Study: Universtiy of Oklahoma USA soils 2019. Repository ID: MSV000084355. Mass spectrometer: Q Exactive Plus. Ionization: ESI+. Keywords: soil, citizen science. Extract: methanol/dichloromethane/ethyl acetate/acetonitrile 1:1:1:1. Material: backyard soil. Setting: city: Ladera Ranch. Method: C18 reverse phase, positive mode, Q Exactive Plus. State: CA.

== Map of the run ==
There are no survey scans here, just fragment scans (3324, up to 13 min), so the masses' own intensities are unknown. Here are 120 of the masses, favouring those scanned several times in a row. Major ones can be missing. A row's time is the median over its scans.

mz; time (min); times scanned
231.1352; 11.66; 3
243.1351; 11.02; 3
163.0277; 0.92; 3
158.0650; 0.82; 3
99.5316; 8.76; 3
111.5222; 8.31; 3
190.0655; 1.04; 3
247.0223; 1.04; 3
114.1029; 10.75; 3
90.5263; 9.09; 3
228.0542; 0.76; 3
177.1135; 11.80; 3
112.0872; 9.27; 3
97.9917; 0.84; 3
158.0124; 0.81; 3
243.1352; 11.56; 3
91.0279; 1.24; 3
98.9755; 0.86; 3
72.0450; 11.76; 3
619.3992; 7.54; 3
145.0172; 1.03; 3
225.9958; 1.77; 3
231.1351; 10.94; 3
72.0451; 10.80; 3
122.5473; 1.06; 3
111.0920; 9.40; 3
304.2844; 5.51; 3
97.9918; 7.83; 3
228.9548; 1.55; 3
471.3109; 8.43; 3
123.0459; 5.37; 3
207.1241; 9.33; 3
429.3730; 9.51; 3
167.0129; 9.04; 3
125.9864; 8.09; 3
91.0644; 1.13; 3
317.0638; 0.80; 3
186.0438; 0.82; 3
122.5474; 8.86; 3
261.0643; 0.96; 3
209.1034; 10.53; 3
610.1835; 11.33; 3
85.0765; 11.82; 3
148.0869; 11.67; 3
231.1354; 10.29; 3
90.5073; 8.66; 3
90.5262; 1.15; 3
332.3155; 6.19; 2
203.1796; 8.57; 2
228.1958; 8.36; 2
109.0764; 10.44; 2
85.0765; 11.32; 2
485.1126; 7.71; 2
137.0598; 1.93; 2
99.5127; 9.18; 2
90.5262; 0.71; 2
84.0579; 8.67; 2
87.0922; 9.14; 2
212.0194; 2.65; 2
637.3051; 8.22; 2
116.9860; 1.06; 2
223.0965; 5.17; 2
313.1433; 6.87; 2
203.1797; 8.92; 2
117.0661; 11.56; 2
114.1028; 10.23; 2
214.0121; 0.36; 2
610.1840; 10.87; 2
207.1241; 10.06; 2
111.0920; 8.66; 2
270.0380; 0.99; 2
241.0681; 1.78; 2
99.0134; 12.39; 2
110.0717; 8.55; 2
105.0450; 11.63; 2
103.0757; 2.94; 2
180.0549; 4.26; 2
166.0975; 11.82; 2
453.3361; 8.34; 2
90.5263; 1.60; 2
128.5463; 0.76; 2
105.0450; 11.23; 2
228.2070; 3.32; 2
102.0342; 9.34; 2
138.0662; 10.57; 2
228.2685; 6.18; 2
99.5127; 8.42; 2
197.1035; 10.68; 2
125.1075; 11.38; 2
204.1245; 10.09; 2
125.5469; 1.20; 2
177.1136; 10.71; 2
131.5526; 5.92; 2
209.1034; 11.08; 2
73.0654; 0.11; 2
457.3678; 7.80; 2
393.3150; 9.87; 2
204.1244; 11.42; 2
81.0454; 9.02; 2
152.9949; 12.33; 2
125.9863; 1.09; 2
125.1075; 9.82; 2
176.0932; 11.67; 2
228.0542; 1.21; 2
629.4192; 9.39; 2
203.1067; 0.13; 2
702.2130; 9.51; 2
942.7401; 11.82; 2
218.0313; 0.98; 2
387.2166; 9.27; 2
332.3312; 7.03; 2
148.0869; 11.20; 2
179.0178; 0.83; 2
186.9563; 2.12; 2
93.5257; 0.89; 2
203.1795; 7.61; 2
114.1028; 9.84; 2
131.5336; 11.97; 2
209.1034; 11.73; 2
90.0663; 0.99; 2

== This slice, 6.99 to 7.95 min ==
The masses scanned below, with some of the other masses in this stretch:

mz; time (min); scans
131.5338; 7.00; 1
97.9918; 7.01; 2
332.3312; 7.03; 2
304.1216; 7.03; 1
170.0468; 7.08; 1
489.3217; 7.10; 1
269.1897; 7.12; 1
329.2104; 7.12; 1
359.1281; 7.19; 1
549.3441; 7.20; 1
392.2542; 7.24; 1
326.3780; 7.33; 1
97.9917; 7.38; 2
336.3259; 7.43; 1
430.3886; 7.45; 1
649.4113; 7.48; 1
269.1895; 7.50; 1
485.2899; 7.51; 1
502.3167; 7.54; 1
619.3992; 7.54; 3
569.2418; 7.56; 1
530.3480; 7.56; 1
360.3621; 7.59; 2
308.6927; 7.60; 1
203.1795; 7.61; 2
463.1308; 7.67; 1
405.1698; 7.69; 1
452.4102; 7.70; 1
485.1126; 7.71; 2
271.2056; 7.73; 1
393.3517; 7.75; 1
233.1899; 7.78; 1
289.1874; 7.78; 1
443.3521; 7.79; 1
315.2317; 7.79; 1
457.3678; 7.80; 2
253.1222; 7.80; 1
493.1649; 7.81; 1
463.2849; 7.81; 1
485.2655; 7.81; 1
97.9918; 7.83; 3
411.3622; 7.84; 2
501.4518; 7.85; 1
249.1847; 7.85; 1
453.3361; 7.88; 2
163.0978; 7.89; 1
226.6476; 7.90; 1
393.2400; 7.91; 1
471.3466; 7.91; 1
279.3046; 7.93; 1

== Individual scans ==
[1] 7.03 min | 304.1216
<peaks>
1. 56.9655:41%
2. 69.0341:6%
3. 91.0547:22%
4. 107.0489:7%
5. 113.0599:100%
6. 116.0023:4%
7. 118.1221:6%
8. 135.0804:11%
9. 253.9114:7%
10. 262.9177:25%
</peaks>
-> Small ions: 135.0804 C9H11O+, 113.0599 C6H9O2+, 91.0547 C7H7+, 69.0341 C4H5O+. Often a marker: 91.0547 (benzyl or tropylium); isomers are possible.

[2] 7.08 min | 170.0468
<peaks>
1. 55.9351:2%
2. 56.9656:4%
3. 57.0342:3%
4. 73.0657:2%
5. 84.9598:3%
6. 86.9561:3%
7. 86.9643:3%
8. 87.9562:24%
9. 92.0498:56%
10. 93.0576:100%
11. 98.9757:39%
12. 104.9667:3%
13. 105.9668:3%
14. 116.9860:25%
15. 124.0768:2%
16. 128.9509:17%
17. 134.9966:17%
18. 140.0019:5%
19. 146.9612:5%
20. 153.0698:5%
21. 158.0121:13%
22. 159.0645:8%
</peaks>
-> Probably not a sample metabolite as such: calcium adduct ion, CaC4H13NO2Na+. Confidence 0.53.

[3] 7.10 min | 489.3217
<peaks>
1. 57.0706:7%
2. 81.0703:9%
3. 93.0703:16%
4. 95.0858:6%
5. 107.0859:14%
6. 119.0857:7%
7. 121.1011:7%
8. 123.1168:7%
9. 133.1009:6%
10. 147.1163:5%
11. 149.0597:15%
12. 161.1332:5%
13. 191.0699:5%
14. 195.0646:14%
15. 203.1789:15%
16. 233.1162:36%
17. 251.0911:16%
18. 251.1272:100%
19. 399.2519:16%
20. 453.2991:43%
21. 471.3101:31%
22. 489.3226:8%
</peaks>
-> Likely formula C29H44O6 ([M+H]+, ion C29H45O6+). Confidence 0.78.
Annotated peaks:
- 57.0706: C4H9+
- 81.0703: C6H9+
- 93.0703: C7H9+
- 95.0858: C7H11+
- 107.0859: C8H11+
- 119.0857: C9H11+
- 121.1011: C9H13+
- 123.1168: C9H15+
- 133.1009: C10H13+
- 147.1163: C11H15+
- 149.0597: C9H9O2+
- 161.1332: C12H17+
- 191.0699: C11H11O3+
- 195.0646: C10H11O4+
- 203.1789: C15H23+
- 251.0911: C13H15O5+
- 251.1272: C14H19O4+
- 399.2519: C25H35O4+
- 453.2991: C29H41O4+
- 471.3101: C29H43O5+
- 489.3226: precursor
Ranked candidates for C29H44O6 [M+H]+:
- CCC(C)C(=O)C1=C(O)C2=C(OC3(C)CCC(C(C)(C)O)C4OC4C(C)CCC3C2)C(C)(C)C1=O, p=0.11
- not listed, p=0.89

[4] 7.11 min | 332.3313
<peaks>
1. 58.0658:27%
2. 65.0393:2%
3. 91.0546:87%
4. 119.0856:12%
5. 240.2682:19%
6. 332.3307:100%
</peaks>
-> The ion is C23H42N+. Confidence 1.00. Likely class: Benzene and substituted derivatives.
Annotated peaks:
- 58.0658: C3H8N+
- 91.0546: C7H7+
- 119.0856: C9H11+
- 240.2682: C16H34N+
- 332.3307: precursor

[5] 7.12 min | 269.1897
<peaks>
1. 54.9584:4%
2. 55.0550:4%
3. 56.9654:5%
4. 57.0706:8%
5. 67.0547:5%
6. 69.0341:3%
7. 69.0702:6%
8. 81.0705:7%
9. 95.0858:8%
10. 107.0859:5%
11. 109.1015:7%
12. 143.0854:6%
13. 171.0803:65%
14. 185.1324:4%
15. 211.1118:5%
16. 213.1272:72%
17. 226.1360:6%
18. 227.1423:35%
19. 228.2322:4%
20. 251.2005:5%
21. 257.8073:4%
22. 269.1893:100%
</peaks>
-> The ion is C19H25O+. Confidence 1.00.
Annotated peaks:
- 55.0550: C4H7+
- 57.0706: C4H9+
- 67.0547: C5H7+
- 69.0341: C4H5O+
- 69.0702: C5H9+
- 81.0705: C6H9+
- 95.0858: C7H11+
- 107.0859: C8H11+
- 109.1015: C8H13+
- 143.0854: C11H11+
- 171.0803: C12H11O+
- 185.1324: C14H17+
- 211.1118: C15H15O+
- 213.1272: C15H17O+
- 269.1893: precursor

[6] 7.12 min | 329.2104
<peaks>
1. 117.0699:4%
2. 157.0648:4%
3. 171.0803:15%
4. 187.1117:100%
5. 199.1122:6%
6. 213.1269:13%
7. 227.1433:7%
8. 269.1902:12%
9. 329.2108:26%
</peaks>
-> Tentatively methyl 7-oxodehydroabietate, COC(=O)C1(C)CCCC2(C)c3ccc(C(C)C)cc3C(=O)CC12 (C21H28O3, [M+H]+). Confidence 0.55. Likely class: Prenol lipids.
Annotated peaks:
- 171.0803: C12H11O+
- 187.1117: C13H15O+
- 199.1122: C14H15O+
- 213.1269: C15H17O+
- 227.1433: C16H19O+
- 269.1902: C19H25O+
- 329.2108: precursor
Ranked candidates for C21H28O3 [M+H]+:
- methyl 7-oxodehydroabietate, COC(=O)C1(C)CCCC2(C)c3ccc(C(C)C)cc3C(=O)CC12, p=0.55
- Cc1c(C(C)C)ccc2c1C(=O)CC1C(C)(C(=O)O)CCCC21C, p=0.04
- not listed, p=0.41

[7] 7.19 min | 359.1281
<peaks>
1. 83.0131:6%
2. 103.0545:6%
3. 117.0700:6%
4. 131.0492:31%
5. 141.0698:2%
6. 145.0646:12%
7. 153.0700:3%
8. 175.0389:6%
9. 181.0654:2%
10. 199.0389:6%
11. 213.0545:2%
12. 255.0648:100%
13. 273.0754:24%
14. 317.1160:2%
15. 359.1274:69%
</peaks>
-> Likely formula C23H18O4 ([M+H]+, ion C23H19O4+). Confidence 0.79.
Annotated peaks:
- 83.0131: C4H3O2+
- 103.0545: C8H7+
- 117.0700: C9H9+
- 131.0492: C9H7O+
- 145.0646: C10H9O+
- 175.0389: C10H7O3+
- 199.0389: C12H7O3+
- 255.0648: C15H11O4+
- 359.1274: precursor
Ranked candidates for C23H18O4 [M+H]+:
- Cc1c(O)c(C(=O)C=Cc2ccccc2)c(C=Cc2ccccc2)oc1=O (in silico), p=0.17
- not listed, p=0.83

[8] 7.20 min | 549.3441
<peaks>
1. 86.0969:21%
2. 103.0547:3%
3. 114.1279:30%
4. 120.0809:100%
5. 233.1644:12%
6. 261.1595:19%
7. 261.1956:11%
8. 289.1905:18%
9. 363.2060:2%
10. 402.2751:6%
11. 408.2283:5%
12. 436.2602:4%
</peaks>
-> Likely formula C32H44N4O4 ([M+H]+, ion C32H45N4O4+). Confidence 0.81. Likely class: Carboxylic acids and derivatives.
Annotated peaks:
- 86.0969: C5H12N+
- 114.1279: C7H16N+
- 120.0809: C8H10N+
- 233.1644: C14H21N2O+
- 261.1595: C15H21N2O2+
- 261.1956: C16H25N2O+
- 289.1905: C17H25N2O2+
- 402.2751: C23H36N3O3+
- 408.2283: C24H30N3O3+

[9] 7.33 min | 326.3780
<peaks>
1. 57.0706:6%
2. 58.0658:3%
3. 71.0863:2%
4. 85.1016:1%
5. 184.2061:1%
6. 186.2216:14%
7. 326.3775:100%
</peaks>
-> [M]+ of C22H48N; a weak lead is Didecyl-dimethylammonium, CCCCCCCCCC[N+](C)(C)CCCCCCCCCC or something close to it. Confidence 0.69. Likely class: Organonitrogen compounds.
Annotated peaks:
- 57.0706: C4H9+
- 58.0658: C3H8N+
- 71.0863: C5H11+
- 85.1016: C6H13+
- 184.2061: C12H26N+
- 186.2216: C12H28N+
- 326.3775: precursor

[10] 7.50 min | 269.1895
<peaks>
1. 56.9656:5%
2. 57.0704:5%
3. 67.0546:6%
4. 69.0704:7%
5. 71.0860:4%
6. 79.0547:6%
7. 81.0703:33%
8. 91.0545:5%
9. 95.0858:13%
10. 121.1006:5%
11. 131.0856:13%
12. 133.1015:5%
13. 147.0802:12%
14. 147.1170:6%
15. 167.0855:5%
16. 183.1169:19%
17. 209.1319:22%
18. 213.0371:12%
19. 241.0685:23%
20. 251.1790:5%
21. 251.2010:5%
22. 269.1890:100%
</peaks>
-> The ion is C19H25O+. Confidence 0.99.
Annotated peaks:
- 57.0704: C4H9+
- 67.0546: C5H7+
- 69.0704: C5H9+
- 71.0860: C5H11+
- 79.0547: C6H7+
- 81.0703: C6H9+
- 91.0545: C7H7+
- 95.0858: C7H11+
- 121.1006: C9H13+
- 131.0856: C10H11+
- 133.1015: C10H13+
- 147.0802: C10H11O+
- 147.1170: C11H15+
- 167.0855: C13H11+
- 183.1169: C14H15+
- 209.1319: C16H17+
- 251.1790: C19H23+
- 269.1890: precursor

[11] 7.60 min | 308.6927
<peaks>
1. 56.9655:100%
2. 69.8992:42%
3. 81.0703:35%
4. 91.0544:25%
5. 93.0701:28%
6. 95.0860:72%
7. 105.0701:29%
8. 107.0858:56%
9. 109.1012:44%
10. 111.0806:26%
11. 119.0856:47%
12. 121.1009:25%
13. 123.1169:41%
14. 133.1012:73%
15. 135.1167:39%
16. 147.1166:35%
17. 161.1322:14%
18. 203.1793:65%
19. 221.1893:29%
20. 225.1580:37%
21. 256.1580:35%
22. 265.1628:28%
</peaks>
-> Small ions: 107.0858 C8H11+, 105.0701 C8H9+, 95.0860 C7H11+, 93.0701 C7H9+, 91.0544 C7H7+, 81.0703 C6H9+. Often a marker: 91.0544 (benzyl or tropylium); isomers are possible.

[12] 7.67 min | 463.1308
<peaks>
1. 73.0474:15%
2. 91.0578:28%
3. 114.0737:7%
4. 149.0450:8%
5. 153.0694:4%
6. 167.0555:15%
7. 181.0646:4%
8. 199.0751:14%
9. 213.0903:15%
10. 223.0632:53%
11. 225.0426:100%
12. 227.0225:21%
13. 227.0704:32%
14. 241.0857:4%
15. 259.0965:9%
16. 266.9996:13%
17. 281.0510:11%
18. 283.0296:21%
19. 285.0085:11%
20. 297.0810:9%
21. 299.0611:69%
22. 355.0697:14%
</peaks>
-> C23H25F3N2O5S, [M+H-2H2O]+, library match (level 2). SMILES CC1CN(c2ccc(OC(F)(F)F)cc2)CC(C)N1S(=O)(=O)c1cccc2c1CC(C(=O)O)C2.
Annotated peaks:
- 91.0578: C4H11S+
- 283.0296: C15H9NO3S+•
- 299.0611: C16H13NO3S+•
- 355.0697: C19H10F3N2O2+

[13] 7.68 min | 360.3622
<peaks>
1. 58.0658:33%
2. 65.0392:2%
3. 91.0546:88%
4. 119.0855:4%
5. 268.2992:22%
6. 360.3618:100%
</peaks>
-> The ion is C25H46N+. Confidence 1.00. Likely class: Benzene and substituted derivatives.
Annotated peaks:
- 58.0658: C3H8N+
- 91.0546: C7H7+
- 119.0855: C9H11+
- 268.2992: C18H38N+
- 360.3618: precursor

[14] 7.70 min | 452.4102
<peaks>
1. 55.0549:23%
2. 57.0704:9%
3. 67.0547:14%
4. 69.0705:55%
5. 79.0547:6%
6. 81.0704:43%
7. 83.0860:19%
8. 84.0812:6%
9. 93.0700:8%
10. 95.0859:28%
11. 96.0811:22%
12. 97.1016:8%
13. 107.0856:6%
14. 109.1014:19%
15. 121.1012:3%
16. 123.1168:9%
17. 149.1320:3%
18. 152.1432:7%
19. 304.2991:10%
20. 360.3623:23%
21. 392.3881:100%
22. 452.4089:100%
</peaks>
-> Likely formula C28H53NO3 ([M+H]+, ion C28H54NO3+). Confidence 0.70.
Annotated peaks:
- 55.0549: C4H7+
- 57.0704: C4H9+
- 67.0547: C5H7+
- 69.0705: C5H9+
- 79.0547: C6H7+
- 81.0704: C6H9+
- 83.0860: C6H11+
- 84.0812: C5H10N+
- 93.0700: C7H9+
- 95.0859: C7H11+
- 96.0811: C6H10N+
- 97.1016: C7H13+
- 107.0856: C8H11+
- 109.1014: C8H13+
- 123.1168: C9H15+
- 152.1432: C10H18N+
- 304.2991: C21H38N+
- 360.3623: C25H46N+
- 392.3881: C26H50NO+
- 452.4089: precursor

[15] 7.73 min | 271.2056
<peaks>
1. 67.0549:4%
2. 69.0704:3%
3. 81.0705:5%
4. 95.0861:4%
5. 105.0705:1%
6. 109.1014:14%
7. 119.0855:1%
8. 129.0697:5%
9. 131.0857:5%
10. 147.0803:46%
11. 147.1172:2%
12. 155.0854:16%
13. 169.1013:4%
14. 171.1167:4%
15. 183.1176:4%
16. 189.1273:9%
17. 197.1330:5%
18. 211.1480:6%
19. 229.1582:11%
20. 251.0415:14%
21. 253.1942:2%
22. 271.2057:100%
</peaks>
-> Likely formula C19H26O ([M+H]+, ion C19H27O+). Confidence 0.82.
Annotated peaks:
- 67.0549: C5H7+
- 69.0704: C5H9+
- 81.0705: C6H9+
- 95.0861: C7H11+
- 109.1014: C8H13+
- 129.0697: C10H9+
- 131.0857: C10H11+
- 147.0803: C10H11O+
- 155.0854: C12H11+
- 169.1013: C13H13+
- 171.1167: C13H15+
- 183.1176: C14H15+
- 189.1273: C13H17O+
- 197.1330: C15H17+
- 211.1480: C16H19+
- 229.1582: C16H21O+
- 271.2057: precursor
Ranked candidates for C19H26O [M+H]+:
- CC(C)c1ccc2c(c1)C(=O)CC1C(C)CCCC21C (in silico), p=0.18
- 1,1,4a-trimethyl-7-propan-2-yl-3,4-dihydro-2H-fluoren-9-ol, CC(C)c1ccc2c(c1)C(O)=C1C(C)(C)CCCC12C, p=0.05
- not listed, p=0.77

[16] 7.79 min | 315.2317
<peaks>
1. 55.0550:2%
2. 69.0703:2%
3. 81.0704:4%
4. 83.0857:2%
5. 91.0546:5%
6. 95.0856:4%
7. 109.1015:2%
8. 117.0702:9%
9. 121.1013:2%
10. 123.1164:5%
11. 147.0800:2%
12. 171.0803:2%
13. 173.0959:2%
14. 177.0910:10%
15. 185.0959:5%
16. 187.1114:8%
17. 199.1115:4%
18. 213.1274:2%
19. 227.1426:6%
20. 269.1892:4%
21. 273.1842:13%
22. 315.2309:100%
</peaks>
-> The ion is C21H31O2+. Confidence 1.00. Likely class: Prenol lipids.
Annotated peaks:
- 55.0550: C4H7+
- 69.0703: C5H9+
- 81.0704: C6H9+
- 83.0857: C6H11+
- 91.0546: C7H7+
- 95.0856: C7H11+
- 109.1015: C8H13+
- 117.0702: C9H9+
- 121.1013: C9H13+
- 123.1164: C9H15+
- 147.0800: C10H11O+
- 171.0803: C12H11O+
- 173.0959: C12H13O+
- 177.0910: C11H13O2+
- 185.0959: C13H13O+
- 187.1114: C13H15O+
- 199.1115: C14H15O+
- 213.1274: C15H17O+
- 227.1426: C16H19O+
- 273.1842: C18H25O2+
- 315.2309: precursor

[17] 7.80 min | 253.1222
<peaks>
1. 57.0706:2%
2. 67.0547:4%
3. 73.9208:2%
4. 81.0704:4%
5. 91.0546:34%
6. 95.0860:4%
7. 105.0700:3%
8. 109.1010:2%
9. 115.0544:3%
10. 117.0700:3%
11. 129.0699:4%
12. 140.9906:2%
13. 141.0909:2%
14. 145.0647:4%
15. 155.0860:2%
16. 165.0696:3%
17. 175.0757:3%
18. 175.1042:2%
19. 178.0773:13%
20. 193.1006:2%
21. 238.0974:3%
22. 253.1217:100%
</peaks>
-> The ion is C17H17O2+. Confidence 0.99.
Annotated peaks:
- 57.0706: C4H9+
- 67.0547: C5H7+
- 81.0704: C6H9+
- 91.0546: C7H7+
- 95.0860: C7H11+
- 105.0700: C8H9+
- 115.0544: C9H7+
- 117.0700: C9H9+
- 129.0699: C10H9+
- 145.0647: C10H9O+
- 155.0860: C12H11+
- 165.0696: C13H9+
- 175.0757: C11H11O2+
- 178.0773: C14H10+•
- 193.1006: C15H13+
- 253.1217: precursor

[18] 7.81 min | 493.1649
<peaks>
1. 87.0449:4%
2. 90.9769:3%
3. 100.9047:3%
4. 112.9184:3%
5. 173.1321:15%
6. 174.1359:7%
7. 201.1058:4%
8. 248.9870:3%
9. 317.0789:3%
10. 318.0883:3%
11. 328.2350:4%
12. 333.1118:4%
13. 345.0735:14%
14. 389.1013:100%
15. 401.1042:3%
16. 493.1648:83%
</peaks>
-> Small ions: 173.1321 C13H17+.

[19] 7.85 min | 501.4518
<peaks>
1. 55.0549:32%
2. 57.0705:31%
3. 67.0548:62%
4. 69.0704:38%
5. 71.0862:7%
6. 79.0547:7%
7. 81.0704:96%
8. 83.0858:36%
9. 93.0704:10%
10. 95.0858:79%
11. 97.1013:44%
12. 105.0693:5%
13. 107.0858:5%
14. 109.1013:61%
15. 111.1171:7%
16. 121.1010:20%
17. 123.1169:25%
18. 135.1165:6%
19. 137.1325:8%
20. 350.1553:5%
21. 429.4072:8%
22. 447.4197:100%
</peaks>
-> Likely formula C30H60O5 ([M+H]+, ion C30H61O5+). Confidence 0.94.
Annotated peaks:
- 55.0549: C4H7+
- 57.0705: C4H9+
- 67.0548: C5H7+
- 69.0704: C5H9+
- 71.0862: C5H11+
- 79.0547: C6H7+
- 81.0704: C6H9+
- 83.0858: C6H11+
- 93.0704: C7H9+
- 95.0858: C7H11+
- 97.1013: C7H13+
- 105.0693: C8H9+
- 107.0858: C8H11+
- 109.1013: C8H13+
- 111.1171: C8H15+
- 121.1010: C9H13+
- 123.1169: C9H15+
- 135.1165: C10H15+
- 137.1325: C10H17+
- 447.4197: C30H55O2+
Ranked candidates for C30H60O5 [M+H]+:
- 15,28,30-trihydroxytriacontanoic acid, O=C(O)CCCCCCCCCCCCCC(O)CCCCCCCCCCCCC(O)CCO, p=0.06
- 2-[2,2,3,3-tetrakis(2-hydroxyethyl)cycloicosyl]ethanol, OCCC1CCCCCCCCCCCCCCCCCC(CCO)(CCO)C1(CCO)CCO, p=0.04
- not listed, p=0.90

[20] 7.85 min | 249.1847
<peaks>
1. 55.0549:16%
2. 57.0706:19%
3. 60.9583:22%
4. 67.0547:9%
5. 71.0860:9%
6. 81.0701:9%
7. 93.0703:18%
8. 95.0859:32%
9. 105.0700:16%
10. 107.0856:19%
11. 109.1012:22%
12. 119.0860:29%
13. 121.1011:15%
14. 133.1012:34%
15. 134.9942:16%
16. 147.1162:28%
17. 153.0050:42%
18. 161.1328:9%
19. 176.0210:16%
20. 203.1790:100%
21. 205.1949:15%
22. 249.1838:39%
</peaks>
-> Likely formula C16H24O2 ([M+H]+, ion C16H25O2+). Confidence 0.87.
Annotated peaks:
- 55.0549: C4H7+
- 57.0706: C4H9+
- 67.0547: C5H7+
- 71.0860: C5H11+
- 81.0701: C6H9+
- 93.0703: C7H9+
- 95.0859: C7H11+
- 105.0700: C8H9+
- 107.0856: C8H11+
- 109.1012: C8H13+
- 119.0860: C9H11+
- 121.1011: C9H13+
- 133.1012: C10H13+
- 147.1162: C11H15+
- 161.1328: C12H17+
- 203.1790: C15H23+
- 205.1949: C15H25+
- 249.1838: precursor

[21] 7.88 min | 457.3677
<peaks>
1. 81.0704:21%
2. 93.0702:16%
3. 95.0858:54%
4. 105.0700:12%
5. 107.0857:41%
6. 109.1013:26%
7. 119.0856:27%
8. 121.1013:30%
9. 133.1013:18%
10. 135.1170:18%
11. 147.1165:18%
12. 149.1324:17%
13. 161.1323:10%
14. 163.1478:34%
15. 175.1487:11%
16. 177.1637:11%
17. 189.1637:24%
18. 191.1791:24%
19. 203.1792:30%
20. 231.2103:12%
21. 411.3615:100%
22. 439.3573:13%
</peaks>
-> Likely formula C30H48O3 ([M+H]+, ion C30H49O3+). Confidence 0.96. Likely class: Prenol lipids.
Annotated peaks:
- 81.0704: C6H9+
- 93.0702: C7H9+
- 95.0858: C7H11+
- 105.0700: C8H9+
- 107.0857: C8H11+
- 109.1013: C8H13+
- 119.0856: C9H11+
- 121.1013: C9H13+
- 133.1013: C10H13+
- 135.1170: C10H15+
- 147.1165: C11H15+
- 149.1324: C11H17+
- 161.1323: C12H17+
- 163.1478: C12H19+
- 175.1487: C13H19+
- 177.1637: C13H21+
- 189.1637: C14H21+
- 191.1791: C14H23+
- 203.1792: C15H23+
- 231.2103: C17H27+
- 411.3615: C29H47O+
- 439.3573: C30H47O2+

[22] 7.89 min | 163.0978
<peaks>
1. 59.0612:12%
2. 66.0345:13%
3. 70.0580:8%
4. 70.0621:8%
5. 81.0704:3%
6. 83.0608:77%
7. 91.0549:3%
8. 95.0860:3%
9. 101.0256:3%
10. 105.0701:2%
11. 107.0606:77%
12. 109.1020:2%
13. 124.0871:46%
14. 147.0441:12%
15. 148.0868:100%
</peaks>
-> Best ion formula, uncertain: C8H11N4+. The call may need more than this one scan. Confidence 0.78.
Annotated peaks:
- 59.0612: C2H7N2+
- 66.0345: C4H4N+
- 83.0608: C4H7N2+
- 107.0606: C6H7N2+
- 124.0871: C6H10N3+

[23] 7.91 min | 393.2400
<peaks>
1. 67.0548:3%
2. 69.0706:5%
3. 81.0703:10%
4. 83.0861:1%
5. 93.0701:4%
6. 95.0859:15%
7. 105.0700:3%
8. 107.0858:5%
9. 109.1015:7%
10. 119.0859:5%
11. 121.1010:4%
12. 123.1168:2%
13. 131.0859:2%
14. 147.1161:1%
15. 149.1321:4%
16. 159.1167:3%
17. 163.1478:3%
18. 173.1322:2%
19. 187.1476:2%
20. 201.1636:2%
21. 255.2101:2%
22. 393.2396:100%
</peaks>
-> Small ions: 173.1322 C13H17+, 163.1478 C12H19+, 159.1167 C12H15+, 149.1321 C11H17+, 131.0859 C10H11+, 123.1168 C9H15+, 121.1010 C9H13+, 119.0859 C9H11+, 109.1015 C8H13+, 107.0858 C8H11+, 105.0700 C8H9+, 95.0859 C7H11+, 93.0701 C7H9+, 83.0861 C6H11+, 81.0703 C6H9+, 69.0706 C5H9+, 67.0548 C5H7+. Candidate ion formulas, none certain: C19H38O6P+, score 0.45; C24H34NaO3+, score 0.13.

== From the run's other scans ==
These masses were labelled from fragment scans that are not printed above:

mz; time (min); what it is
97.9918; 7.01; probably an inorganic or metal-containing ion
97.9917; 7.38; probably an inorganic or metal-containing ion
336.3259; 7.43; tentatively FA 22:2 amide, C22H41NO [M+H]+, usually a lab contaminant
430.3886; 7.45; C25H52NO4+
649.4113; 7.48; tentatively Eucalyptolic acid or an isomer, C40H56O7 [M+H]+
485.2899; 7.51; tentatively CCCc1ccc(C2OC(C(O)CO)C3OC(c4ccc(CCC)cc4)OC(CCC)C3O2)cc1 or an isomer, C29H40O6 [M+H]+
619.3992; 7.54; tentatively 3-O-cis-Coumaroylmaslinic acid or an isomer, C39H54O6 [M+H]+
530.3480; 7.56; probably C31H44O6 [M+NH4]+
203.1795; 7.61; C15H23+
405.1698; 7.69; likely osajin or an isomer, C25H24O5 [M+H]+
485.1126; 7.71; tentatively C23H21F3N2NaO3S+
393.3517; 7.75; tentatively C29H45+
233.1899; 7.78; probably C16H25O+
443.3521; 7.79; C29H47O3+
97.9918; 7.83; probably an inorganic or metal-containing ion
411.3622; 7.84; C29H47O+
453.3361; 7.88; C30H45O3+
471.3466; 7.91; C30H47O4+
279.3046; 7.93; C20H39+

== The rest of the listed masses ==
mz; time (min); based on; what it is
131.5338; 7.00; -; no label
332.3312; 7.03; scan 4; C23H42N+
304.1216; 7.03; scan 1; no label
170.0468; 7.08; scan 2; probably a calcium adduct ion
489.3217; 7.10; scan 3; probably C29H44O6 [M+H]+
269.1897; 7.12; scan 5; C19H25O+
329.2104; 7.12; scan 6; tentatively methyl 7-oxodehydroabietate, C21H28O3 [M+H]+
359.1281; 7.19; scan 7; probably C23H18O4 [M+H]+
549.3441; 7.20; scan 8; probably C32H44N4O4 [M+H]+
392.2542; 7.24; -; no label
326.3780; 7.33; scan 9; tentatively Didecyl-dimethylammonium or an isomer, C22H48N [M]+, usually a lab contaminant
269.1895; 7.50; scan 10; C19H25O+
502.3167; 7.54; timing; probably [M+NH4]+ of the molecule that gives 485.2899 (C29H40O6)
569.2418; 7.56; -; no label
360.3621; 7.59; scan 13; C25H46N+
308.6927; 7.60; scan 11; no label
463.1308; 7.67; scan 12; putatively CC1CN(c2ccc(OC(F)(F)F)cc2)CC(C)N1S(=O)(=O)c1cccc2c1CC(C(=O)O)C2, C23H25F3N2O5S [M+H-2H2O]+
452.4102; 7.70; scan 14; probably C28H53NO3 [M+H]+
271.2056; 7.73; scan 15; probably C19H26O [M+H]+
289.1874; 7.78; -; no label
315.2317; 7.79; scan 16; C21H31O2+
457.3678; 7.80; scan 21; probably C30H48O3 [M+H]+
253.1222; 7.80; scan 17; C17H17O2+
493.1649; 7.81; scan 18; no label
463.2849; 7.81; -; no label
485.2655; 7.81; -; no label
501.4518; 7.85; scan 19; probably C30H60O5 [M+H]+
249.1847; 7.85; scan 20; probably C16H24O2 [M+H]+
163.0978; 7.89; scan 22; tentatively C8H11N4+
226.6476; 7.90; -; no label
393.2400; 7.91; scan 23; no label

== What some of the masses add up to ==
- At 7.51 min, 2 masses probably come from one molecule, tentatively CCCc1ccc(C2OC(C(O)CO)C3OC(c4ccc(CCC)cc4)OC(CCC)C3O2)cc1 or an isomer (C29H40O6): 485.2899 [M+H]+ and 502.3167 [M+NH4]+.